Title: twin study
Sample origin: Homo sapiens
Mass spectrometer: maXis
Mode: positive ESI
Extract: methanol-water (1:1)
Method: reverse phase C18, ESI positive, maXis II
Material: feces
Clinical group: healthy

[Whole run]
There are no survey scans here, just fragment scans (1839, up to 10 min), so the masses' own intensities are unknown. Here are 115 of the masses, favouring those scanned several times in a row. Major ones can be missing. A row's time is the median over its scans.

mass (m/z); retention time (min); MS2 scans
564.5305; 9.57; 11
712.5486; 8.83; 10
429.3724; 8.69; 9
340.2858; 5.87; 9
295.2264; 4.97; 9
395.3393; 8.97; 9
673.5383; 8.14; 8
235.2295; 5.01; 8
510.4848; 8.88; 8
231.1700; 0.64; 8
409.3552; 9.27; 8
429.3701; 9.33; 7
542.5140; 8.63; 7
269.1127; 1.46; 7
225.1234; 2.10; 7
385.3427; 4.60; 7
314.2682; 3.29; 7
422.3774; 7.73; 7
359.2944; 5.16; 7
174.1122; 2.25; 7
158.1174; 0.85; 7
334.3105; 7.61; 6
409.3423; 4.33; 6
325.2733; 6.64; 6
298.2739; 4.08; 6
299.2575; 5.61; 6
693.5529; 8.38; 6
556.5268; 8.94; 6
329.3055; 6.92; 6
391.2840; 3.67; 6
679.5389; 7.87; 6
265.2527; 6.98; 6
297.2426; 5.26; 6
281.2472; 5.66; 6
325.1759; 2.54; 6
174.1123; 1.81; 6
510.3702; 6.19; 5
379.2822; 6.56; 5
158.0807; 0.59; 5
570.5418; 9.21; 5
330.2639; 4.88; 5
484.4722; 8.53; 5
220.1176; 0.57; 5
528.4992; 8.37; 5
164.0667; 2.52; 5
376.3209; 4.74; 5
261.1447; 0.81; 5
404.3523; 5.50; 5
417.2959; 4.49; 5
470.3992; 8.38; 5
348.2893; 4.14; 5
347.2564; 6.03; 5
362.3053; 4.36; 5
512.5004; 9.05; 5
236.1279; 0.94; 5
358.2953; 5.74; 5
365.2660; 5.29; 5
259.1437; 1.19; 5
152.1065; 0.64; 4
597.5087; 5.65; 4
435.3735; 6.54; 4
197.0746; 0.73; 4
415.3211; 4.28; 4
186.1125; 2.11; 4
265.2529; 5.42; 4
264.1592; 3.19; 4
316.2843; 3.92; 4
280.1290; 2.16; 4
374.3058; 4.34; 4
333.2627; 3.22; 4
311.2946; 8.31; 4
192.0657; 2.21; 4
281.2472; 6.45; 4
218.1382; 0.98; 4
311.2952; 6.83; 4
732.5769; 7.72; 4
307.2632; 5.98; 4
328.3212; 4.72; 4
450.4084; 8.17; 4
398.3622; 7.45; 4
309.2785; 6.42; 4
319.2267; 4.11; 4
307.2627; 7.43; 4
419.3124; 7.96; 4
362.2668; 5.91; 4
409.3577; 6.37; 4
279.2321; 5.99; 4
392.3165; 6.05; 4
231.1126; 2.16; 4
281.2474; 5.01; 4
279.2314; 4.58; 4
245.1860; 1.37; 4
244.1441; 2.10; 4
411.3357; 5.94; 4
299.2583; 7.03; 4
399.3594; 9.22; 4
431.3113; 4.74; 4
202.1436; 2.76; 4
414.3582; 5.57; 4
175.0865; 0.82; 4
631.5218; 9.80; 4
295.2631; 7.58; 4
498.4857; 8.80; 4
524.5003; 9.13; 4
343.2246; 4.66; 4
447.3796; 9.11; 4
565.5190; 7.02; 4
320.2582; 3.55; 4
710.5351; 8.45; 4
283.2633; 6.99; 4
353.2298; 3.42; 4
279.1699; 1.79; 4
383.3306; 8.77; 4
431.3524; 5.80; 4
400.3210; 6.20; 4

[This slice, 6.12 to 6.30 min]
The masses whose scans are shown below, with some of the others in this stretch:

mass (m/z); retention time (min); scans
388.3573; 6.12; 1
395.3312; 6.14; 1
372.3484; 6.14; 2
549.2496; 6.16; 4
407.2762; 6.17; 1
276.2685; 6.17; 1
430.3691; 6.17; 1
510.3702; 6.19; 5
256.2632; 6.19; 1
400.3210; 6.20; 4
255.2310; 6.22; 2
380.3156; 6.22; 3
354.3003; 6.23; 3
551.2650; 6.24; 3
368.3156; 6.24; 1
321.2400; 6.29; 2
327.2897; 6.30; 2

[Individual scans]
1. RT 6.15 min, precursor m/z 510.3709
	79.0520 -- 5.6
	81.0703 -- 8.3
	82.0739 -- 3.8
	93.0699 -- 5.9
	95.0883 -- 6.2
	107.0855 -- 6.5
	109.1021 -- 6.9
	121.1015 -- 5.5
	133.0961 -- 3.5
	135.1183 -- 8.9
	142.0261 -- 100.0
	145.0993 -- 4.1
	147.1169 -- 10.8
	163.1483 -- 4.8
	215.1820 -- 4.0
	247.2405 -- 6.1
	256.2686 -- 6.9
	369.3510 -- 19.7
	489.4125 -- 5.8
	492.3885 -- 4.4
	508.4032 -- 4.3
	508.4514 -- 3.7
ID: [M+H]+ of C29H52NO4P; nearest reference CC(C)CCCC(C)C1CCC2C3CC=C4CC(OP(=O)(O)OCCN)CCC4(C)C3CCC12C, or a close isomer.
Assigned peaks:
  369.3510 = C27H45+
  247.2405 = C18H31+
  163.1483 = C12H19+
  147.1169 = C11H15+
  142.0261 = C2H9NO4P+
  121.1015 = C9H13+
  107.0855 = C8H11+
  93.0699 = C7H9+
  81.0703 = C6H9+

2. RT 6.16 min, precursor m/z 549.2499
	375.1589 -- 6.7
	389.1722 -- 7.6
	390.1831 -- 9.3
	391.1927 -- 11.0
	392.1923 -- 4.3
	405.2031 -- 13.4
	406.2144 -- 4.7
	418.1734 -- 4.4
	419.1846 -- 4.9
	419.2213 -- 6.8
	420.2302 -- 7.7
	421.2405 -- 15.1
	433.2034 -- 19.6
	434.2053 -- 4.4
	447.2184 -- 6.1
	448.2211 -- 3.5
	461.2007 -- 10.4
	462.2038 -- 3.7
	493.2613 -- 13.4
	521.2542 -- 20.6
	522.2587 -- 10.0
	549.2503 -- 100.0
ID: Losses from the precursor: CO to 521.2542. No confident formula. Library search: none.

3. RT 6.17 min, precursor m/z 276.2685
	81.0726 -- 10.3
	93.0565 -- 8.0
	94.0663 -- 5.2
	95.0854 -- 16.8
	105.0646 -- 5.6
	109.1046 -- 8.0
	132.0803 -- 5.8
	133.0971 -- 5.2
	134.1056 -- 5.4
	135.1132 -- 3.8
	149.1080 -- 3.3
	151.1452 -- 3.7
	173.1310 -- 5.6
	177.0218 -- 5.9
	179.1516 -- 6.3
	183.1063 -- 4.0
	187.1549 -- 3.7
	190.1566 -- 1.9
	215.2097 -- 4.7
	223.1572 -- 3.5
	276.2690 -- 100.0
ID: Composition C19H34N+; not identified further.

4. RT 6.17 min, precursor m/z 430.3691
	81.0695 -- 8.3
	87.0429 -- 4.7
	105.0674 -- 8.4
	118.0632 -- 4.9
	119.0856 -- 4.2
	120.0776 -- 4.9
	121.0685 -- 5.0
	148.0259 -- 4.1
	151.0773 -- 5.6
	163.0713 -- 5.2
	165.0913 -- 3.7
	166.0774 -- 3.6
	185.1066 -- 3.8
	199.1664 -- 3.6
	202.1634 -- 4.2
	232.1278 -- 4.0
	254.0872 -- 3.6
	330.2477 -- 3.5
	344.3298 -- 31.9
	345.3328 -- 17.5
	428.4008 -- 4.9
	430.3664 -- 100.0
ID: Fragments with one fitting formula: 119.0856 C9H11+, 87.0429 C4H7O2+, 81.0695 C6H9+. No confident formula. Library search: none.

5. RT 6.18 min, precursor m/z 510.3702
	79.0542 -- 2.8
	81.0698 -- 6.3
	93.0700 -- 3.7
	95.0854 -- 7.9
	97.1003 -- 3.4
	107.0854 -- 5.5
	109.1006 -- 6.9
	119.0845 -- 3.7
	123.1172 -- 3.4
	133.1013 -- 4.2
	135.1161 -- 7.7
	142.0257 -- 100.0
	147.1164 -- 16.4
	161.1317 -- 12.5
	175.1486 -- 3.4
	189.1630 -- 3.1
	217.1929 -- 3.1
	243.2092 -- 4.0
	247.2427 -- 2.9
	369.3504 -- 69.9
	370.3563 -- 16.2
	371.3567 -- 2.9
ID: Level 2: C29H52NO4P | [M+H]+ | CC(C)CCCC(C)C1CCC2C3CC=C4CC(OP(=O)(O)OCCN)CCC4(C)C3CCC12C.
Assigned peaks:
  369.3504 = C27H45+ (piece *C1CCC2(C)C(=CCC3C2CCC2(C)C(C(C)CCCC(C)C)CCC32)C1)
  247.2427 = C18H31+
  243.2092 = C18H27+
  189.1630 = C14H21+
  175.1486 = C13H19+
  161.1317 = C12H17+
  147.1164 = C11H15+
  142.0257 = C2H9NO4P+
  135.1161 = C10H15+
  133.1013 = C10H13+
  123.1172 = C9H15+
  119.0845 = C9H11+
  109.1006 = C8H13+
  107.0854 = C8H11+
  97.1003 = C7H13+
  95.0854 = C7H11+
  93.0700 = C7H9+
  81.0698 = C6H9+
  79.0542 = C6H7+

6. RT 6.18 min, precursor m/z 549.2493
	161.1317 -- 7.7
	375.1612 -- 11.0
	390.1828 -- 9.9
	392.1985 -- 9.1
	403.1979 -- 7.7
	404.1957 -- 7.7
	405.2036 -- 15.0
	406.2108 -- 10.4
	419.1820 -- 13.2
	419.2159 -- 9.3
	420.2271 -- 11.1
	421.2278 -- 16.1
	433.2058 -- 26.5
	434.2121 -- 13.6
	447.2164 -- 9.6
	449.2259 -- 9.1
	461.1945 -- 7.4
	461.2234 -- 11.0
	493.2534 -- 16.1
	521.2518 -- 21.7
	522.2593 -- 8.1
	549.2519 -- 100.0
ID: Losses from the precursor: CO to 521.2518. Fragments with one fitting formula: 161.1317 C12H17+. No confident formula. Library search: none.

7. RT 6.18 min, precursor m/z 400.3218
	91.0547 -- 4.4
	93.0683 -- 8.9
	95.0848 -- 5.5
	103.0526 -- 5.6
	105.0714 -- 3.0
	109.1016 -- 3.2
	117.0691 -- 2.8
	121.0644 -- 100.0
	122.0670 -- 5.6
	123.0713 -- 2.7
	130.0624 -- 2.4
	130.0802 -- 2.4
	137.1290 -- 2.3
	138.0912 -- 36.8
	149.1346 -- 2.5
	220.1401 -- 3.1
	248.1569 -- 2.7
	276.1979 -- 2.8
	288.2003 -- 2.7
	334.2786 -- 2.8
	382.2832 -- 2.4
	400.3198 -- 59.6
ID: Likely formula C26H41NO2 ([M+H]+, ion C26H42NO2+). Class: Phenols.
Assigned peaks:
  400.3198 = C26H42NO2+ precursor
  138.0912 = C8H12NO+
  121.0644 = C8H9O+
  95.0848 = C7H11+
  91.0547 = C7H7+

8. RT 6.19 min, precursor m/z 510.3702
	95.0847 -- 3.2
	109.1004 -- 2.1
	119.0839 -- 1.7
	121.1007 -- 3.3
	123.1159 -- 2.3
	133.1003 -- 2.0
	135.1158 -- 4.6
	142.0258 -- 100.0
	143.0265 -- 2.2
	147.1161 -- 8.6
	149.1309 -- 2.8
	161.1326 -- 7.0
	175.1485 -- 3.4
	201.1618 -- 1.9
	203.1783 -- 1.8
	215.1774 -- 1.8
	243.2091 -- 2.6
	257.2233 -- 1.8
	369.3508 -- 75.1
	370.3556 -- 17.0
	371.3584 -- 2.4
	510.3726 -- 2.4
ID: [M+H]+ of C29H52NO4P; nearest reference CC(C)CCCC(C)C1CCC2C3CC=C4CC(OP(=O)(O)OCCN)CCC4(C)C3CCC12C, or a close isomer.
Assigned peaks:
  510.3726 = C29H53NO4P+ precursor
  369.3508 = C27H45+
  243.2091 = C18H27+
  203.1783 = C15H23+
  175.1485 = C13H19+
  161.1326 = C12H17+
  147.1161 = C11H15+
  142.0258 = C2H9NO4P+
  135.1158 = C10H15+
  133.1003 = C10H13+
  123.1159 = C9H15+
  121.1007 = C9H13+
  109.1004 = C8H13+
  95.0847 = C7H11+

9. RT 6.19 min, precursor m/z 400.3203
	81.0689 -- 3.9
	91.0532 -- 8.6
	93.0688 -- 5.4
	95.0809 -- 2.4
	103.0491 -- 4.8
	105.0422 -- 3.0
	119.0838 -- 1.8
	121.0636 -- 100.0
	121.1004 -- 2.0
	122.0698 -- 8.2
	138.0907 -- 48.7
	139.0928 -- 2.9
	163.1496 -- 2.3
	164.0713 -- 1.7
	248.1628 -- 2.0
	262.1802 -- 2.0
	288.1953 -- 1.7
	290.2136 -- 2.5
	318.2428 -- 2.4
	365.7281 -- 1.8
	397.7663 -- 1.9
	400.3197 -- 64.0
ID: Likely formula C26H41NO2 ([M+H]+, ion C26H42NO2+). Class: Phenols.
Assigned peaks:
  400.3197 = C26H42NO2+ precursor
  138.0907 = C8H12NO+
  121.0636 = C8H9O+
  93.0688 = C7H9+
  91.0532 = C7H7+

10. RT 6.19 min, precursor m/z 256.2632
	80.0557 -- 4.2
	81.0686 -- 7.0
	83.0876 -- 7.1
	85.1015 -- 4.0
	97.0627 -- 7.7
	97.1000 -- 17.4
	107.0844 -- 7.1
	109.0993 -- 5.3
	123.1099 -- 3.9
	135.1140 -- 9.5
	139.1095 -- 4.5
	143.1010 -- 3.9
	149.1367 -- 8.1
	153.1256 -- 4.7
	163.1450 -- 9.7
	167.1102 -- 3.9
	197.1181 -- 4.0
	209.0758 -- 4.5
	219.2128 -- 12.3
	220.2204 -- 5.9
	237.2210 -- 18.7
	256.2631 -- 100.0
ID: Tentative composition C16H34NO+.

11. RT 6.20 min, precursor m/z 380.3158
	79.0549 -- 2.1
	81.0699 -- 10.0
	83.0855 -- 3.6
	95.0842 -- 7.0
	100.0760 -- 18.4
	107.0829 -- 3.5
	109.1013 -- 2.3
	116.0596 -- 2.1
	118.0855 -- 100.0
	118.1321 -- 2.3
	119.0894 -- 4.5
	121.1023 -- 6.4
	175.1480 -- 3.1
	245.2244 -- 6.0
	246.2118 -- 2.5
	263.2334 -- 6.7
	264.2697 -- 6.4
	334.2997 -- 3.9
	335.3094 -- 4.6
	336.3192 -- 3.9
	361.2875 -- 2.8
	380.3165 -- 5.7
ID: C23H41NO3, [M+H]+: FA 18:2 amide of valine or an isomer (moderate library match). Class: N-acyl amide.
Assigned peaks:
  380.3165 = C23H42NO3+ precursor
  245.2244 = C18H29+
  175.1480 = C13H19+
  118.0855 = C5H12NO2+
  109.1013 = C8H13+
  95.0842 = C7H11+
  83.0855 = C6H11+
  81.0699 = C6H9+
  79.0549 = C6H7+

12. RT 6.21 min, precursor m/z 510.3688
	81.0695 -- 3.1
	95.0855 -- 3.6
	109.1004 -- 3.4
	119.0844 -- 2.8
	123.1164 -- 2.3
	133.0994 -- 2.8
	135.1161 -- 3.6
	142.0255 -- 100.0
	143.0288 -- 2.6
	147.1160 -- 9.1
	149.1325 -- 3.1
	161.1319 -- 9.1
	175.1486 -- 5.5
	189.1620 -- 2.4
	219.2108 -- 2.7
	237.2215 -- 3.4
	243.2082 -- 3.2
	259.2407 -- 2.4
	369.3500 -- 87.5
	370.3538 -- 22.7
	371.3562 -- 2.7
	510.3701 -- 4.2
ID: [M+H]+ of C29H52NO4P; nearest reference CC(C)CCCC(C)C1CCC2C3CC=C4CC(OP(=O)(O)OCCN)CCC4(C)C3CCC12C, or a close isomer.
Assigned peaks:
  510.3701 = C29H53NO4P+ precursor
  369.3500 = C27H45+
  259.2407 = C19H31+
  219.2108 = C16H27+
  175.1486 = C13H19+
  161.1319 = C12H17+
  149.1325 = C11H17+
  147.1160 = C11H15+
  142.0255 = C2H9NO4P+
  135.1161 = C10H15+
  123.1164 = C9H15+
  119.0844 = C9H11+
  109.1004 = C8H13+
  95.0855 = C7H11+
  81.0695 = C6H9+

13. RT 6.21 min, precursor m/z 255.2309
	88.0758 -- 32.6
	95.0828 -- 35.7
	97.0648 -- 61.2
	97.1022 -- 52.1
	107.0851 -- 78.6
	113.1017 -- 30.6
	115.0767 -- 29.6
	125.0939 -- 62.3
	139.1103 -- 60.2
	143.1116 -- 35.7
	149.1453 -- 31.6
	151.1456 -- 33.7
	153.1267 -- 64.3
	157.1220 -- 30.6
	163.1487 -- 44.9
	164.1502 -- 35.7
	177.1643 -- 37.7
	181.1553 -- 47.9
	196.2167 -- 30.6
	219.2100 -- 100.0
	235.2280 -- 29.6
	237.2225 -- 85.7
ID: Composition C16H31O2+; not identified further. Some main peaks are unassigned, so the spectrum may be mixed.

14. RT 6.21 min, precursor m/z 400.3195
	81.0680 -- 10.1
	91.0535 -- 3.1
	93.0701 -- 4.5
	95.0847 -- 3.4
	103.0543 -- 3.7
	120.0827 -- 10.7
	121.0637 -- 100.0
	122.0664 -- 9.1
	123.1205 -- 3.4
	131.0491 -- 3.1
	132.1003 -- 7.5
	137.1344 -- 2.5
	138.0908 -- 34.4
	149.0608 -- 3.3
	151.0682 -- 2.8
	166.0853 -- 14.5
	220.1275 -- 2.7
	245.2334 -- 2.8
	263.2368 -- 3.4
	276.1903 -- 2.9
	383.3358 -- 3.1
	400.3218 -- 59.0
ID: Likely formula C26H41NO2 ([M+H]+, ion C26H42NO2+).
Assigned peaks:
  400.3218 = C26H42NO2+ precursor
  166.0853 = C9H12NO2+
  138.0908 = C8H12NO+
  121.0637 = C8H9O+
  93.0701 = C7H9+

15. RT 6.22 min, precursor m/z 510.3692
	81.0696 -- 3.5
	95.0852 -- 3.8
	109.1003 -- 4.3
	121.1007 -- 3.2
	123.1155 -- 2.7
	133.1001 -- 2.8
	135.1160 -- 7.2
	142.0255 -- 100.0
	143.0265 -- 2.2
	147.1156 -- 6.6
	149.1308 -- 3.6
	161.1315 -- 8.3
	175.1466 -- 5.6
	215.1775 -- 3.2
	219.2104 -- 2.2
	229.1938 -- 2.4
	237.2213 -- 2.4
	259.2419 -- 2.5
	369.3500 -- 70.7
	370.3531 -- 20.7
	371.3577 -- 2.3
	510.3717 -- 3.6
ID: Level 2: C29H52NO4P | [M+H]+ | CC(C)CCCC(C)C1CCC2C3CC=C4CC(OP(=O)(O)OCCN)CCC4(C)C3CCC12C.
Assigned peaks:
  510.3717 = C29H53NO4P+ precursor
  369.3500 = C27H45+ (piece *C1CCC2(C)C(=CCC3C2CCC2(C)C(C(C)CCCC(C)C)CCC32)C1)
  259.2419 = C19H31+
  229.1938 = C17H25+
  219.2104 = C16H27+
  215.1775 = C16H23+
  175.1466 = C13H19+
  161.1315 = C12H17+
  147.1156 = C11H15+
  142.0255 = C2H9NO4P+
  135.1160 = C10H15+
  133.1001 = C10H13+
  123.1155 = C9H15+
  121.1007 = C9H13+
  109.1003 = C8H13+
  95.0852 = C7H11+
  81.0696 = C6H9+

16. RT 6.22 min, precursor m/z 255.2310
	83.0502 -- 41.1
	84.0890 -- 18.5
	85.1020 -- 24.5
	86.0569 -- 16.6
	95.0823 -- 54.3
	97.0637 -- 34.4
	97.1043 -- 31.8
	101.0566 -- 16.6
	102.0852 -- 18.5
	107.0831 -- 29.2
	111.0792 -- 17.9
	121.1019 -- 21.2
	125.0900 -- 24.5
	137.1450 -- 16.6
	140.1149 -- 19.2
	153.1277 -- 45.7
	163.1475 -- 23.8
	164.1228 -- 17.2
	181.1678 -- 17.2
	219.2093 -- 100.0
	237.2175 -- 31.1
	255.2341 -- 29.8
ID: Composition C16H31O2+; not identified further.

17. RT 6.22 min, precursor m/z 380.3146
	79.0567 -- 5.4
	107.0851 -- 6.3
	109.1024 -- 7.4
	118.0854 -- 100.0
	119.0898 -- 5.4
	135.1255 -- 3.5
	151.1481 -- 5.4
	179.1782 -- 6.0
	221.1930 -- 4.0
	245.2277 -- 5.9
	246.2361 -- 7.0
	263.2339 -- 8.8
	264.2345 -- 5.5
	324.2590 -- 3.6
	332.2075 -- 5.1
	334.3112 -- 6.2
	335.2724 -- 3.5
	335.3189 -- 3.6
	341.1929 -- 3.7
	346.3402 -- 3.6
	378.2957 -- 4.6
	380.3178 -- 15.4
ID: Composition C23H42NO3+; not identified further. A better scan would help confirm this.
Assigned peaks:
  380.3178 = C23H42NO3+ precursor
  334.3112 = C22H40NO+
  179.1782 = C13H23+
  151.1481 = C11H19+
  118.0854 = C5H12NO2+
  107.0851 = C8H11+

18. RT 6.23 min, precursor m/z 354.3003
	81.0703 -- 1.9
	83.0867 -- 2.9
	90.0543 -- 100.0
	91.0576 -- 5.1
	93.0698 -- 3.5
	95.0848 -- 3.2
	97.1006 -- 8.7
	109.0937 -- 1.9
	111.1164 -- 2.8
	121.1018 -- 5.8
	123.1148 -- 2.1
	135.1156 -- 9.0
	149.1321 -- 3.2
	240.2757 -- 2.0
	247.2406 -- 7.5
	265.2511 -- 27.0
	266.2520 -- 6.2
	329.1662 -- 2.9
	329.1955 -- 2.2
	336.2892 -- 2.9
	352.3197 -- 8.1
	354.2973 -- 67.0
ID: [M+H]+ of C21H39NO3. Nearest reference: FA 18:1 amide of alanine; the fit is partial. (N-acyl amide).
Assigned peaks:
  354.2973 = C21H40NO3+ precursor
  265.2511 = C18H33O+
  247.2406 = C18H31+
  149.1321 = C11H17+
  135.1156 = C10H15+
  121.1018 = C9H13+
  111.1164 = C8H15+
  97.1006 = C7H13+
  95.0848 = C7H11+
  93.0698 = C7H9+
  90.0543 = C3H8NO2+
  81.0703 = C6H9+

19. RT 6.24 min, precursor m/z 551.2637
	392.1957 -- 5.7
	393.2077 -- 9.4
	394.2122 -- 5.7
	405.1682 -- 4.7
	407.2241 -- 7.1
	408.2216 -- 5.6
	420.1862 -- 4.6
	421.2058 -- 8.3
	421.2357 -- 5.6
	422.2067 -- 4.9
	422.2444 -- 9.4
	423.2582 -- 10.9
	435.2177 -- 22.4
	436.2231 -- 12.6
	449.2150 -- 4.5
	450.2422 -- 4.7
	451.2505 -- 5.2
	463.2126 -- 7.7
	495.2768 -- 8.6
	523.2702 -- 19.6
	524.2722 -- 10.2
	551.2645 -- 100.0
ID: Losses from the precursor: CO to 523.2702. No confident formula. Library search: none.

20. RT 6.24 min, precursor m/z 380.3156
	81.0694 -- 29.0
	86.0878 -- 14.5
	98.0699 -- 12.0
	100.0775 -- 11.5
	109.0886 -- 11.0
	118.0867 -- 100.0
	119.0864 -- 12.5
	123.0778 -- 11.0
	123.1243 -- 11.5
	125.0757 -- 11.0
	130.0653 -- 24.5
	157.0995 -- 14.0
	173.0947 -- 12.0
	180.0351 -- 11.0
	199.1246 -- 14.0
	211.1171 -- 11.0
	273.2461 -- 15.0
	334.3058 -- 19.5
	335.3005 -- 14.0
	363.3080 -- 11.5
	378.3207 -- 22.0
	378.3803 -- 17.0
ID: Composition C23H42NO3+; not identified further.

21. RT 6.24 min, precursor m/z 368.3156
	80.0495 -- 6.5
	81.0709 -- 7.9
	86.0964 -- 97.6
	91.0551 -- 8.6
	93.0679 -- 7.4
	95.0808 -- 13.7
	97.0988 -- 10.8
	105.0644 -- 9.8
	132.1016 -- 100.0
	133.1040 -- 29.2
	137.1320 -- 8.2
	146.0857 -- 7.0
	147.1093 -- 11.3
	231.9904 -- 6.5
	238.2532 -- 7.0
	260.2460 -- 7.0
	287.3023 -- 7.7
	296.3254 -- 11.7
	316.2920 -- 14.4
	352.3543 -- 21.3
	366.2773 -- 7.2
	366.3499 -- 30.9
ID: Likely formula C22H41NO3 ([M+H]+, ion C22H42NO3+). Class: Carboxylic acids and derivatives.
Assigned peaks:
  238.2532 = C16H32N+
  137.1320 = C10H17+
  132.1016 = C6H14NO2+
  91.0551 = C7H7+
  86.0964 = C5H12N+
  80.0495 = C5H6N+

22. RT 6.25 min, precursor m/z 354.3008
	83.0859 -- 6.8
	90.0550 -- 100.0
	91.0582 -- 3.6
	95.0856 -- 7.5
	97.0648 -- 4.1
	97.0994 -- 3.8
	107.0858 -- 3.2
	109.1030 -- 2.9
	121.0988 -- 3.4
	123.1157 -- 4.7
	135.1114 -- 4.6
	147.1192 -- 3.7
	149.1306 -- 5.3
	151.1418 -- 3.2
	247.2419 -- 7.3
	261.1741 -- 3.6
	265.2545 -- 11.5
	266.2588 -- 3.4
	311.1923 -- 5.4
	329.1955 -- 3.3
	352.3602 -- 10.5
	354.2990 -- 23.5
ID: A weak lead: FA 18:1 amide of alanine, C21H39NO3, [M+H]+.
Assigned peaks:
  354.2990 = C21H40NO3+ precursor
  247.2419 = C18H31+
  123.1157 = C9H15+
  97.0648 = C6H9O+
  95.0856 = C7H11+
  90.0550 = C3H8NO2+
  83.0859 = C6H11+

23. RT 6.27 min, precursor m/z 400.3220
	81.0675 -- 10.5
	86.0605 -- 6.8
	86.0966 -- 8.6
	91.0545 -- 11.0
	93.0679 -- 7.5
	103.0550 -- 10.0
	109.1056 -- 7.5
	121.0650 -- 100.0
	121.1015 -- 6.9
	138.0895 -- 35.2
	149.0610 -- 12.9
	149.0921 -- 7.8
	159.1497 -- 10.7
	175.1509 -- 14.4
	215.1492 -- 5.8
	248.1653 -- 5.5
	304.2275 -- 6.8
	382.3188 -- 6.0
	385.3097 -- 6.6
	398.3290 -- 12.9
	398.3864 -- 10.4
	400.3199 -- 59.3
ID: Composition C26H42NO2+; not identified further.
Assigned peaks:
  400.3199 = C26H42NO2+ precursor
  304.2275 = C19H30NO2+
  248.1653 = C15H22NO2+
  121.1015 = C9H13+
  121.0650 = C8H9O+
  103.0550 = C8H7+
  91.0545 = C7H7+
  86.0966 = C5H12N+
  86.0605 = C4H8NO+

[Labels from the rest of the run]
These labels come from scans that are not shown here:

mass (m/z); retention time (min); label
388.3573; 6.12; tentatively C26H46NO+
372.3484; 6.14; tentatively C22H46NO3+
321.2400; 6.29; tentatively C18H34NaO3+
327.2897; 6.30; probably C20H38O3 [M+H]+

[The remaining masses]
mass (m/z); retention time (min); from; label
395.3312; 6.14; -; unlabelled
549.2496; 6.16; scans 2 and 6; unlabelled
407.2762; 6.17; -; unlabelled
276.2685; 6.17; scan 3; probably C19H34N+
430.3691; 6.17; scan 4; unlabelled
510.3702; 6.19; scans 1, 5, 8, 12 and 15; putatively CC(C)CCCC(C)C1CCC2C3CC=C4CC(OP(=O)(O)OCCN)CCC4(C)C3CCC12C, C29H52NO4P [M+H]+
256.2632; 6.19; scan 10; tentatively C16H34NO+
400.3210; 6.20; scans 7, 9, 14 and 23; probably C26H41NO2 [M+H]+
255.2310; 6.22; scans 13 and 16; probably C16H31O2+ (the spectrum may be mixed)
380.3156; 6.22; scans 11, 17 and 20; tentatively FA 18:2 amide of valine or an isomer, C23H41NO3 [M+H]+
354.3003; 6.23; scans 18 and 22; tentatively FA 18:1 amide of alanine or an isomer, C21H39NO3 [M+H]+
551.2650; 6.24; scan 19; unlabelled
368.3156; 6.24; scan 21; probably C22H41NO3 [M+H]+